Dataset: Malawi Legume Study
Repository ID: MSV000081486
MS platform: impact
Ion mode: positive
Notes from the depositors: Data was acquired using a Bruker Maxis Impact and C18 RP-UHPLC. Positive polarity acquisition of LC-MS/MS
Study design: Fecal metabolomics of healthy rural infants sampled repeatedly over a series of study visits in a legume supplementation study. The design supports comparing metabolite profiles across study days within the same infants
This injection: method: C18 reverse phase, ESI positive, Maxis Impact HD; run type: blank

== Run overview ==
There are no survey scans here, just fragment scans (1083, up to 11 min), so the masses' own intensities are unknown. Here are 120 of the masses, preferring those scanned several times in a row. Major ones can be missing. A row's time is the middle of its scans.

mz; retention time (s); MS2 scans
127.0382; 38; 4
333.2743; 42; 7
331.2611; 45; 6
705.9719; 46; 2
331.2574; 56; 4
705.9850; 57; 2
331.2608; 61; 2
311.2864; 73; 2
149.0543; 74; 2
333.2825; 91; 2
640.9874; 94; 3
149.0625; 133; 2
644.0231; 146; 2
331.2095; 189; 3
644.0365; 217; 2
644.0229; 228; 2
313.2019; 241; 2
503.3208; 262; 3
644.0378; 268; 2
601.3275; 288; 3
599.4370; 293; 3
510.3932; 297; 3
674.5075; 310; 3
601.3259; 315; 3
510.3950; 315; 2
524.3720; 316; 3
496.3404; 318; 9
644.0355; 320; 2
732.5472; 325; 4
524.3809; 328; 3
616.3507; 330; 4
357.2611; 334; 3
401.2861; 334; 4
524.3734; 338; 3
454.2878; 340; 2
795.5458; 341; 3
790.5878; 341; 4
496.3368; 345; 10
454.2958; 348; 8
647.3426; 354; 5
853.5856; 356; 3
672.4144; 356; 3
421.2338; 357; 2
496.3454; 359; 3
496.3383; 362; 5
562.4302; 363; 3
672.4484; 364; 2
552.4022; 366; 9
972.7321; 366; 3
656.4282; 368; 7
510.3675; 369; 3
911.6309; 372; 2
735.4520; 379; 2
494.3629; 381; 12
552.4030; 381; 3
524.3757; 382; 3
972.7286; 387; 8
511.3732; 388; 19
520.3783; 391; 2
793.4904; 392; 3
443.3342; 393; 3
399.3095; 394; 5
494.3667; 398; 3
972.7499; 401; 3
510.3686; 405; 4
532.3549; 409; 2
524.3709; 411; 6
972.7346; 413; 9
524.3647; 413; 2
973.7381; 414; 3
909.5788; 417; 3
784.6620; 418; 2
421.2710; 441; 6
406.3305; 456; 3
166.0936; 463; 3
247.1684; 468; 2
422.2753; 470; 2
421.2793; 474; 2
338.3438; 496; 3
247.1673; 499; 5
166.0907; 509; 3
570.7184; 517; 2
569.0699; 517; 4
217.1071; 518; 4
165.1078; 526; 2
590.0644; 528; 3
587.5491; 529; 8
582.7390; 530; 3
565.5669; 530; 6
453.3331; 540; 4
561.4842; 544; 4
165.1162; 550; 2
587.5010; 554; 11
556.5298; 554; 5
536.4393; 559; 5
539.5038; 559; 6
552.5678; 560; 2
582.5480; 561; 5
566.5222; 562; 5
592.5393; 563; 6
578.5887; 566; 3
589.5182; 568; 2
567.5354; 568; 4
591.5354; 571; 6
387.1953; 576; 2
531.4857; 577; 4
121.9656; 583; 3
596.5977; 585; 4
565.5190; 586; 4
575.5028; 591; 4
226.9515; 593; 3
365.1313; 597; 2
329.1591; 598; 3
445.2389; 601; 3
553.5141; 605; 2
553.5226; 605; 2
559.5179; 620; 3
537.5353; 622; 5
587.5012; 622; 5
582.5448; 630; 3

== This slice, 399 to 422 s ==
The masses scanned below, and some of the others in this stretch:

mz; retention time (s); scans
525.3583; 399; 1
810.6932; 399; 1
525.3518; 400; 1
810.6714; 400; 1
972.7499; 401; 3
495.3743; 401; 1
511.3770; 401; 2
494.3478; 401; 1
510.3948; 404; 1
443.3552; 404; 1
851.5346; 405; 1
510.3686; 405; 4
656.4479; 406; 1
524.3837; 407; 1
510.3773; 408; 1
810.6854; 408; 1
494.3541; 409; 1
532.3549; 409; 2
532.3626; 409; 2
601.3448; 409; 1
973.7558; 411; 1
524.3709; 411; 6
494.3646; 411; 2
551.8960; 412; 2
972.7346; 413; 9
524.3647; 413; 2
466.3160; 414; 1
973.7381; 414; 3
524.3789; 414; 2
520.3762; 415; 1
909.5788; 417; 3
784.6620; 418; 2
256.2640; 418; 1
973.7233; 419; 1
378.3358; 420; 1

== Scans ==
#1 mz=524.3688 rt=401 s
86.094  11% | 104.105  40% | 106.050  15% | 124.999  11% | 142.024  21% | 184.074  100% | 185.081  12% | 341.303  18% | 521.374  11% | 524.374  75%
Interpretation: Tentative composition C26H55NO7P+. (p = 0.87).
Assigned peaks:
- 106.050 C3H8NO3+
- 124.999 C2H6O4P+
- 184.074 C5H15NO4P+
- 185.081 C9H13O4+
- 341.303 C21H41O3+
- 524.374 C26H55NO7P+ precursor

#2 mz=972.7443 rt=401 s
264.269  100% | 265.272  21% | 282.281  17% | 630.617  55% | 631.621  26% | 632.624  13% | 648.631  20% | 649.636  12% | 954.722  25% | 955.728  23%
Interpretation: C54H102NO13+; most likely C54H101NO13 as [M+H]+. No structure assigned. (p = 0.95).
Assigned peaks:
- 264.269 C18H34N+
- 282.281 C18H36NO+
- 630.617 C42H80NO2+
- 648.631 C42H82NO3+
- 954.722 C54H100NO12+

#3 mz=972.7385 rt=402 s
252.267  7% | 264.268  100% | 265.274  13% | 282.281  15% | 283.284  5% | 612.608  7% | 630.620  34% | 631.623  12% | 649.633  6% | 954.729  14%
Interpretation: C54H102NO13+; most likely C54H101NO13 as [M+H]+. No structure assigned. (p = 0.95).
Assigned peaks:
- 252.267 C17H34N+
- 264.268 C18H34N+
- 282.281 C18H36NO+
- 612.608 C42H78NO+
- 630.620 C42H80NO2+
- 954.729 C54H100NO12+

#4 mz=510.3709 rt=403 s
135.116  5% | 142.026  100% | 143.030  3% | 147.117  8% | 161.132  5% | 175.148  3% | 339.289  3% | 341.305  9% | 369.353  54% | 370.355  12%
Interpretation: [M+H]+ of C29H52NO4P; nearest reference CC(C)CCCC(C)C1CCC2C3CC=C4CC(OP(=O)(O)OCCN)CCC4(C)C3CCC12C, or a close isomer.
Assigned peaks:
- 135.116 C10H15+
- 142.026 C2H9NO4P+
- 147.117 C11H15+
- 161.132 C12H17+
- 175.148 C13H19+
- 369.353 C27H45+

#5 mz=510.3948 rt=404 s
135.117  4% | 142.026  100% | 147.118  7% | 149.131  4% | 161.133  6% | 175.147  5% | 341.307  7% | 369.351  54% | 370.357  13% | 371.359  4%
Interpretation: Tentative composition C26H57NO6P+. A better scan would help confirm this. (p = 0.56).
Assigned peaks:
- 142.026 C2H9NO4P+
- 147.118 C11H15+
- 161.133 C12H17+
- 341.307 C21H41O3+

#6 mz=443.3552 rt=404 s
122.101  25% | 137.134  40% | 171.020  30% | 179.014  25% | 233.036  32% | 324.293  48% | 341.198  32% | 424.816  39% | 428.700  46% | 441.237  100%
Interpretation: Small ions: 137.134 C10H17+. Formula: undetermined. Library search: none.

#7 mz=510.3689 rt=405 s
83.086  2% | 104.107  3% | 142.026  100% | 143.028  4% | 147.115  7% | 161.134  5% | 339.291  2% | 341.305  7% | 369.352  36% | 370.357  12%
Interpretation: [M+H]+ of C29H52NO4P; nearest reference CC(C)CCCC(C)C1CCC2C3CC=C4CC(OP(=O)(O)OCCN)CCC4(C)C3CCC12C, or a close isomer.
Assigned peaks:
- 83.086 C6H11+
- 142.026 C2H9NO4P+
- 161.134 C12H17+
- 369.352 C27H45+

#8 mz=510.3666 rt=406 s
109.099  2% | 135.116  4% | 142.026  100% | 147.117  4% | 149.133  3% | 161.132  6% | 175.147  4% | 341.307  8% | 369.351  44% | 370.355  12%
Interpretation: Likely CC(C)CCCC(C)C1CCC2C3CC=C4CC(OP(=O)(O)OCCN)CCC4(C)C3CCC12C or a close isomer (C29H52NO4P, [M+H]+). (p = 0.77).
Structure candidates for C29H52NO4P [M+H]+, most likely first:
- CC(C)CCCC(C)C1CCC2C3CC=C4CC(OP(=O)(O)OCCN)CCC4(C)C3CCC12C, p=29%
- none of these, p=71%
Assigned peaks:
- 135.116 C10H15+
- 142.026 C2H9NO4P+
- 161.132 C12H17+
- 369.351 C27H45+

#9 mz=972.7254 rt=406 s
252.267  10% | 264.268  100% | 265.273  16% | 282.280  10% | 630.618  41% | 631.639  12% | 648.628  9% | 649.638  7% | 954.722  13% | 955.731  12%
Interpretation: C54H102NO13+; most likely C54H101NO13 as [M+H]+. No structure assigned. (p = 0.91).
Assigned peaks:
- 252.267 C17H34N+
- 264.268 C18H34N+
- 282.280 C18H36NO+
- 630.618 C42H80NO2+
- 631.639 C43H83O2+
- 648.628 C42H82NO3+
- 954.722 C54H100NO12+

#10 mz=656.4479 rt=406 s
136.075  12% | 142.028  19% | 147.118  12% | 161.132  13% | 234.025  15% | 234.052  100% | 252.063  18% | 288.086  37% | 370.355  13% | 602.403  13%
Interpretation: Small ions: 147.118 C11H15+. Formula: undetermined. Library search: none.

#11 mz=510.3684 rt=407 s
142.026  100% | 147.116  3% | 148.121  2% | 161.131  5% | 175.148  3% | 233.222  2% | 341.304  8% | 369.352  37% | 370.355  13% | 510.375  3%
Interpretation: [M+H]+ of C29H52NO4P; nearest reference CC(C)CCCC(C)C1CCC2C3CC=C4CC(OP(=O)(O)OCCN)CCC4(C)C3CCC12C, or a close isomer.
Assigned peaks:
- 142.026 C2H9NO4P+
- 147.116 C11H15+
- 161.131 C12H17+
- 175.148 C13H19+
- 369.352 C27H45+
- 510.375 C29H53NO4P+ precursor

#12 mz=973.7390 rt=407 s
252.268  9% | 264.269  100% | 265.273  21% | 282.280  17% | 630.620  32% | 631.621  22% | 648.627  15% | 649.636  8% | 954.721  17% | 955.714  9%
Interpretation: Lipid Hex2Cer 42:2;O2 (C54H101NO13, [M+H]+); chains and positions are not fixed. What was isolated is the M+1 isotope of that ion. (p = 0.92)

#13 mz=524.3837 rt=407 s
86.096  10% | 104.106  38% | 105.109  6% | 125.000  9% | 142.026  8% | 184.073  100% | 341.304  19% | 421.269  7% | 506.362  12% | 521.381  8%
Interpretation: Small ions: 104.106 C5H14NO+, 86.096 C5H12N+. Commonly read as 104.106 (choline), though other structures fit. Formula: undetermined. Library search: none.

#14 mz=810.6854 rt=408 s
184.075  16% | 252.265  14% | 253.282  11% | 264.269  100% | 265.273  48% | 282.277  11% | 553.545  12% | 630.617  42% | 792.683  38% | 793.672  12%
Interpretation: [M+H]+ of HexCer 18:1;O2/24:1, C48H91NO8 (rule-based lipid annotation). Double-bond positions are not determined.
Assigned peaks:
- 264.269 C18H34N+
- 282.277 C18H36NO+
- 630.617 C42H80NO2+

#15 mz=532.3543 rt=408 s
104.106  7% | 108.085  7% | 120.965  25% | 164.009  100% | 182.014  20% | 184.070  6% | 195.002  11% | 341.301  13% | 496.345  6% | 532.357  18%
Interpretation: Tentative composition C29H52NNaO4P+. Another ion of the same compound would help confirm this. (p = 0.82).
Assigned peaks:
- 104.106 C5H14NO+
- 164.009 C2H8NNaO4P+
- 532.357 C29H52NNaO4P+ precursor

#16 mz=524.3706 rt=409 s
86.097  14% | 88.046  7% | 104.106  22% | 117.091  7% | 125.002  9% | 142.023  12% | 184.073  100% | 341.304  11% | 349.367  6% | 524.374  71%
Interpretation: Level 3: LPC 18:0 | C26H54NO7P | [M+H]+.
Assigned peaks:
- 86.097 C5H12N+
- 104.106 C5H14NO+
- 117.091 C6H13O2+
- 184.073 C5H15NO4P+
- 341.304 C21H41O3+
- 524.374 C26H55NO7P+ precursor

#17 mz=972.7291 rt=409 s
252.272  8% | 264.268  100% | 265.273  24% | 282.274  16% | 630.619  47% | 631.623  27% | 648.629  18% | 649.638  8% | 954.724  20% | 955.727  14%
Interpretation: C54H102NO13+; most likely C54H101NO13 as [M+H]+. No structure assigned. (p = 0.94).
Assigned peaks:
- 264.268 C18H34N+
- 630.619 C42H80NO2+
- 648.629 C42H82NO3+
- 954.724 C54H100NO12+

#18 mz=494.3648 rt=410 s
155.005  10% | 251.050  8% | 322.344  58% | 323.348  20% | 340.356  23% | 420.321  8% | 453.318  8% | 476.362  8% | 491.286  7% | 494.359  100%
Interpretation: Tentative composition C25H53NO6P+. A better scan would help confirm this.

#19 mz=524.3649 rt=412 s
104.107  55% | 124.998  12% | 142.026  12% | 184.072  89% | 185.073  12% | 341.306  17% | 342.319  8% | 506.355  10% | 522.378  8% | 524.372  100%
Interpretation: Precursor loses H2O to 506.355. Small ions: 104.107 C5H14NO+. Commonly read as 104.107 (choline), though other structures fit. Formula: undetermined. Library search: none.

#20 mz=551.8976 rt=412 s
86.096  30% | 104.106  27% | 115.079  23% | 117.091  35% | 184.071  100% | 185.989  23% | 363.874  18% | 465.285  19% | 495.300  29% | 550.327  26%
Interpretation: Small ions: 86.096 C5H12N+. Formula: undetermined. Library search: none.

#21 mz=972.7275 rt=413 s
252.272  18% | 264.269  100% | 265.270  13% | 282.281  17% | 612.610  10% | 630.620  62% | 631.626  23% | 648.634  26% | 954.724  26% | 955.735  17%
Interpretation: C54H102NO13+; most likely C54H101NO13 as [M+H]+. No structure assigned. (p = 0.96).
Assigned peaks:
- 264.269 C18H34N+
- 282.281 C18H36NO+
- 612.610 C42H78NO+
- 630.620 C42H80NO2+
- 648.634 C42H82NO3+
- 954.724 C54H100NO12+

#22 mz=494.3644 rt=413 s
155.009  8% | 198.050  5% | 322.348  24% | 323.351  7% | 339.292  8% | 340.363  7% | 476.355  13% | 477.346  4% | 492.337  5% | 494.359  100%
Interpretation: Tentative composition C25H53NO6P+. A better scan would help confirm this.

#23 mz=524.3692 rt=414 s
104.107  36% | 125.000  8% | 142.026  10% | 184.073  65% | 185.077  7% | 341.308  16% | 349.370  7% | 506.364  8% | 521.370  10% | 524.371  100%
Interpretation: Fragments are those of a lysophosphatidylcholine. Mass fits LPC 18:0, C26H54NO7P, as [M+H]+.
Assigned peaks:
- 104.107 C5H14NO+
- 125.000 C2H6O4P+
- 142.026 C2H9NO4P+
- 184.073 C5H15NO4P+
- 506.364 C26H53NO6P+
- 524.371 C26H55NO7P+ precursor

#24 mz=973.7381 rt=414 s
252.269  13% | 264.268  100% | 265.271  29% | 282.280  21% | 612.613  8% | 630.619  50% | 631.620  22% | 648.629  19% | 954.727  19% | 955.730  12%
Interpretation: Lipid Hex2Cer 42:2;O2 (C54H101NO13, [M+H]+); chains and positions are not fixed. What was isolated is the M+1 isotope of that ion. (p = 0.92)

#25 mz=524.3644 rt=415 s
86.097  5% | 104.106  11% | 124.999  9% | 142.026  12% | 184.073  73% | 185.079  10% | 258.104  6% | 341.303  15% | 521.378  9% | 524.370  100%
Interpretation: Small ions: 104.106 C5H14NO+, 86.097 C5H12N+. Commonly read as 104.106 (choline), though other structures fit. Formula: undetermined. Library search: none.

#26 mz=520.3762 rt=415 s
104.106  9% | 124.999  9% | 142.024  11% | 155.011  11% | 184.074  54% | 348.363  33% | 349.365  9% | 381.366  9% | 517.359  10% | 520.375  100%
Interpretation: Tentative composition C27H55NO6P+. (p = 0.71).
Assigned peaks:
- 104.106 C5H14NO+
- 124.999 C2H6O4P+
- 155.011 C3H8O5P+
- 184.074 C5H15NO4P+
- 348.363 C24H46N+
- 520.375 C27H55NO6P+ precursor

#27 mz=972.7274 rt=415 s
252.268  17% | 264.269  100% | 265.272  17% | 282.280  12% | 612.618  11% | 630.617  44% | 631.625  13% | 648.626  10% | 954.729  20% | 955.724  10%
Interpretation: C54H102NO13+; most likely C54H101NO13 as [M+H]+. No structure assigned. (p = 0.94).
Assigned peaks:
- 252.268 C17H34N+
- 264.269 C18H34N+
- 282.280 C18H36NO+
- 630.617 C42H80NO2+
- 648.626 C42H82NO3+
- 954.729 C54H100NO12+

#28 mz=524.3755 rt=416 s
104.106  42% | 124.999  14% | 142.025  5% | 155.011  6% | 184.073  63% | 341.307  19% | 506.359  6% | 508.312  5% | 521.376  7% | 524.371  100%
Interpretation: Tentative: LPC 18:0 (C26H54NO7P, [M+H]+).
Assigned peaks:
- 104.106 C5H14NO+
- 124.999 C2H6O4P+
- 184.073 C5H15NO4P+
- 341.307 C21H41O3+
- 506.359 C26H53NO6P+
- 524.371 C26H55NO7P+ precursor

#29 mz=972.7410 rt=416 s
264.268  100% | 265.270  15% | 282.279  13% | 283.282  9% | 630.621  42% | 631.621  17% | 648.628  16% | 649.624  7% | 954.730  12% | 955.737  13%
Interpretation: C54H102NO13+; most likely C54H101NO13 as [M+H]+. No structure assigned. (p = 0.95). Class: Sphingolipids.
Assigned peaks:
- 264.268 C18H34N+
- 282.279 C18H36NO+
- 630.621 C42H80NO2+
- 648.628 C42H82NO3+
- 954.730 C54H100NO12+

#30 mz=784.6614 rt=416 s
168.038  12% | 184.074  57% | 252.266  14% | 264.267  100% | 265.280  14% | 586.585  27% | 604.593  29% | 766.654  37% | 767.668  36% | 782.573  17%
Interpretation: Precursor loses H2O to 766.654. Formula: undetermined. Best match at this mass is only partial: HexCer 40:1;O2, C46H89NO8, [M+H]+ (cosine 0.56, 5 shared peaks).

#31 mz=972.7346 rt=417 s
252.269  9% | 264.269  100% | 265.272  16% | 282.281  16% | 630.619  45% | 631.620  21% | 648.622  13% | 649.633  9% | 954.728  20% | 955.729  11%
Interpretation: C54H102NO13+; most likely C54H101NO13 as [M+H]+. No structure assigned. (p = 0.95).
Assigned peaks:
- 252.269 C17H34N+
- 264.269 C18H34N+
- 282.281 C18H36NO+
- 630.619 C42H80NO2+
- 954.728 C54H100NO12+

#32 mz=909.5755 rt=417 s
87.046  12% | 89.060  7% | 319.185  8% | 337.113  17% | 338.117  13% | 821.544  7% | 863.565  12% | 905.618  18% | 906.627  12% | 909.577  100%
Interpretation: Precursor loses CH2O2 to 863.565. Small ions: 89.060 C4H9O2+. Commonly read as 89.060 (polyethylene glycol unit), though other structures fit. Formula: undetermined. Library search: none.

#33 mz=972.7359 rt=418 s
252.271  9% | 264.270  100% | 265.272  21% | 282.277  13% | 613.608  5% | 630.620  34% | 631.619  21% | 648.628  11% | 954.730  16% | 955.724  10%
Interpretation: C54H102NO13+; most likely C54H101NO13 as [M+H]+. No structure assigned. (p = 0.95).
Assigned peaks:
- 252.271 C17H34N+
- 264.270 C18H34N+
- 282.277 C18H36NO+
- 613.608 C39H81O4+
- 630.620 C42H80NO2+
- 648.628 C42H82NO3+
- 954.730 C54H100NO12+

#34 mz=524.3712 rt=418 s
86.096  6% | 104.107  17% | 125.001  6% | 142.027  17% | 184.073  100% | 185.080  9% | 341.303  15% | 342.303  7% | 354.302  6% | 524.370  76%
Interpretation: LPC 18:0, C26H54NO7P, [M+H]+; lysophosphatidylcholine by its class-specific fragments.
Assigned peaks:
- 86.096 C5H12N+
- 104.107 C5H14NO+
- 142.027 C2H9NO4P+
- 184.073 C5H15NO4P+
- 185.080 C9H13O4+
- 341.303 C21H41O3+
- 354.302 C21H40NO3+
- 524.370 C26H55NO7P+ precursor

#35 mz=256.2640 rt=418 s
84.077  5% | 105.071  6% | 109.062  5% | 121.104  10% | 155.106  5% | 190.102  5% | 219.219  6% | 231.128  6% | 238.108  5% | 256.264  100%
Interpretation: Tentative composition C16H34NO+. A better scan would help confirm this.

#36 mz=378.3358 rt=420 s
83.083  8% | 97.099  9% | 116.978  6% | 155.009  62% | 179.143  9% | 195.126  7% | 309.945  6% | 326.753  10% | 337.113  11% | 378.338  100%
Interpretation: Composition C22H45NNaO2+; not identified further. Another ion of the same compound would help confirm this.

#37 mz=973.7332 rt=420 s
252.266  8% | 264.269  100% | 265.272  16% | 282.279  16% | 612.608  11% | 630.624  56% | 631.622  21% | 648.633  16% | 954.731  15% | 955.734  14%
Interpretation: Probably Hex2Cer 42:2;O2, C54H101NO13, as [M+H]+. What was isolated is the M+1 isotope of that ion. (p = 0.88)

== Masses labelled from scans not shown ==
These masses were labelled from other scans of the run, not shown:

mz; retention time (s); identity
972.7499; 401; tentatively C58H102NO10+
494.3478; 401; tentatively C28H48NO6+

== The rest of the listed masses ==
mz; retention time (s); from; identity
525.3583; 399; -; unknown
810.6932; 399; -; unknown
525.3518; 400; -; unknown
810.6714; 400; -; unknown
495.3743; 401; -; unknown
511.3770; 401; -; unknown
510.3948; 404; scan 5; tentatively C26H57NO6P+
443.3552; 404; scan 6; unknown
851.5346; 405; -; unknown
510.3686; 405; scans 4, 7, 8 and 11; likely CC(C)CCCC(C)C1CCC2C3CC=C4CC(OP(=O)(O)OCCN)CCC4(C)C3CCC12C or an isomer, C29H52NO4P [M+H]+
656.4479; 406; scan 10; unknown
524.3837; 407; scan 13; unknown
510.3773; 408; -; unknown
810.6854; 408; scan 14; HexCer 18:1;O2/24:1, C48H91NO8 [M+H]+
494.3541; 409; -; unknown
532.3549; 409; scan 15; tentatively C29H52NNaO4P+
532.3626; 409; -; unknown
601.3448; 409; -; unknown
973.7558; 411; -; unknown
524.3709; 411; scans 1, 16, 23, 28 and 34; LPC 18:0, C26H54NO7P [M+H]+
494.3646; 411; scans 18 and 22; tentatively C25H53NO6P+
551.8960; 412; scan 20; unknown
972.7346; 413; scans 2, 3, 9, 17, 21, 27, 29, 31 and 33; probably C54H101NO13 [M+H]+
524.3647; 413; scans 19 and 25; unknown
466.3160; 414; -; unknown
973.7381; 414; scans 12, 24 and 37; perhaps an isotope peak of C54H102NO13+
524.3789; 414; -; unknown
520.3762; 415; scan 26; tentatively C27H55NO6P+
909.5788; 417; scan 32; unknown
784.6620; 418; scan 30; unknown
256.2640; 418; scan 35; tentatively C16H34NO+
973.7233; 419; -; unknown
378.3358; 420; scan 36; probably C22H45NNaO2+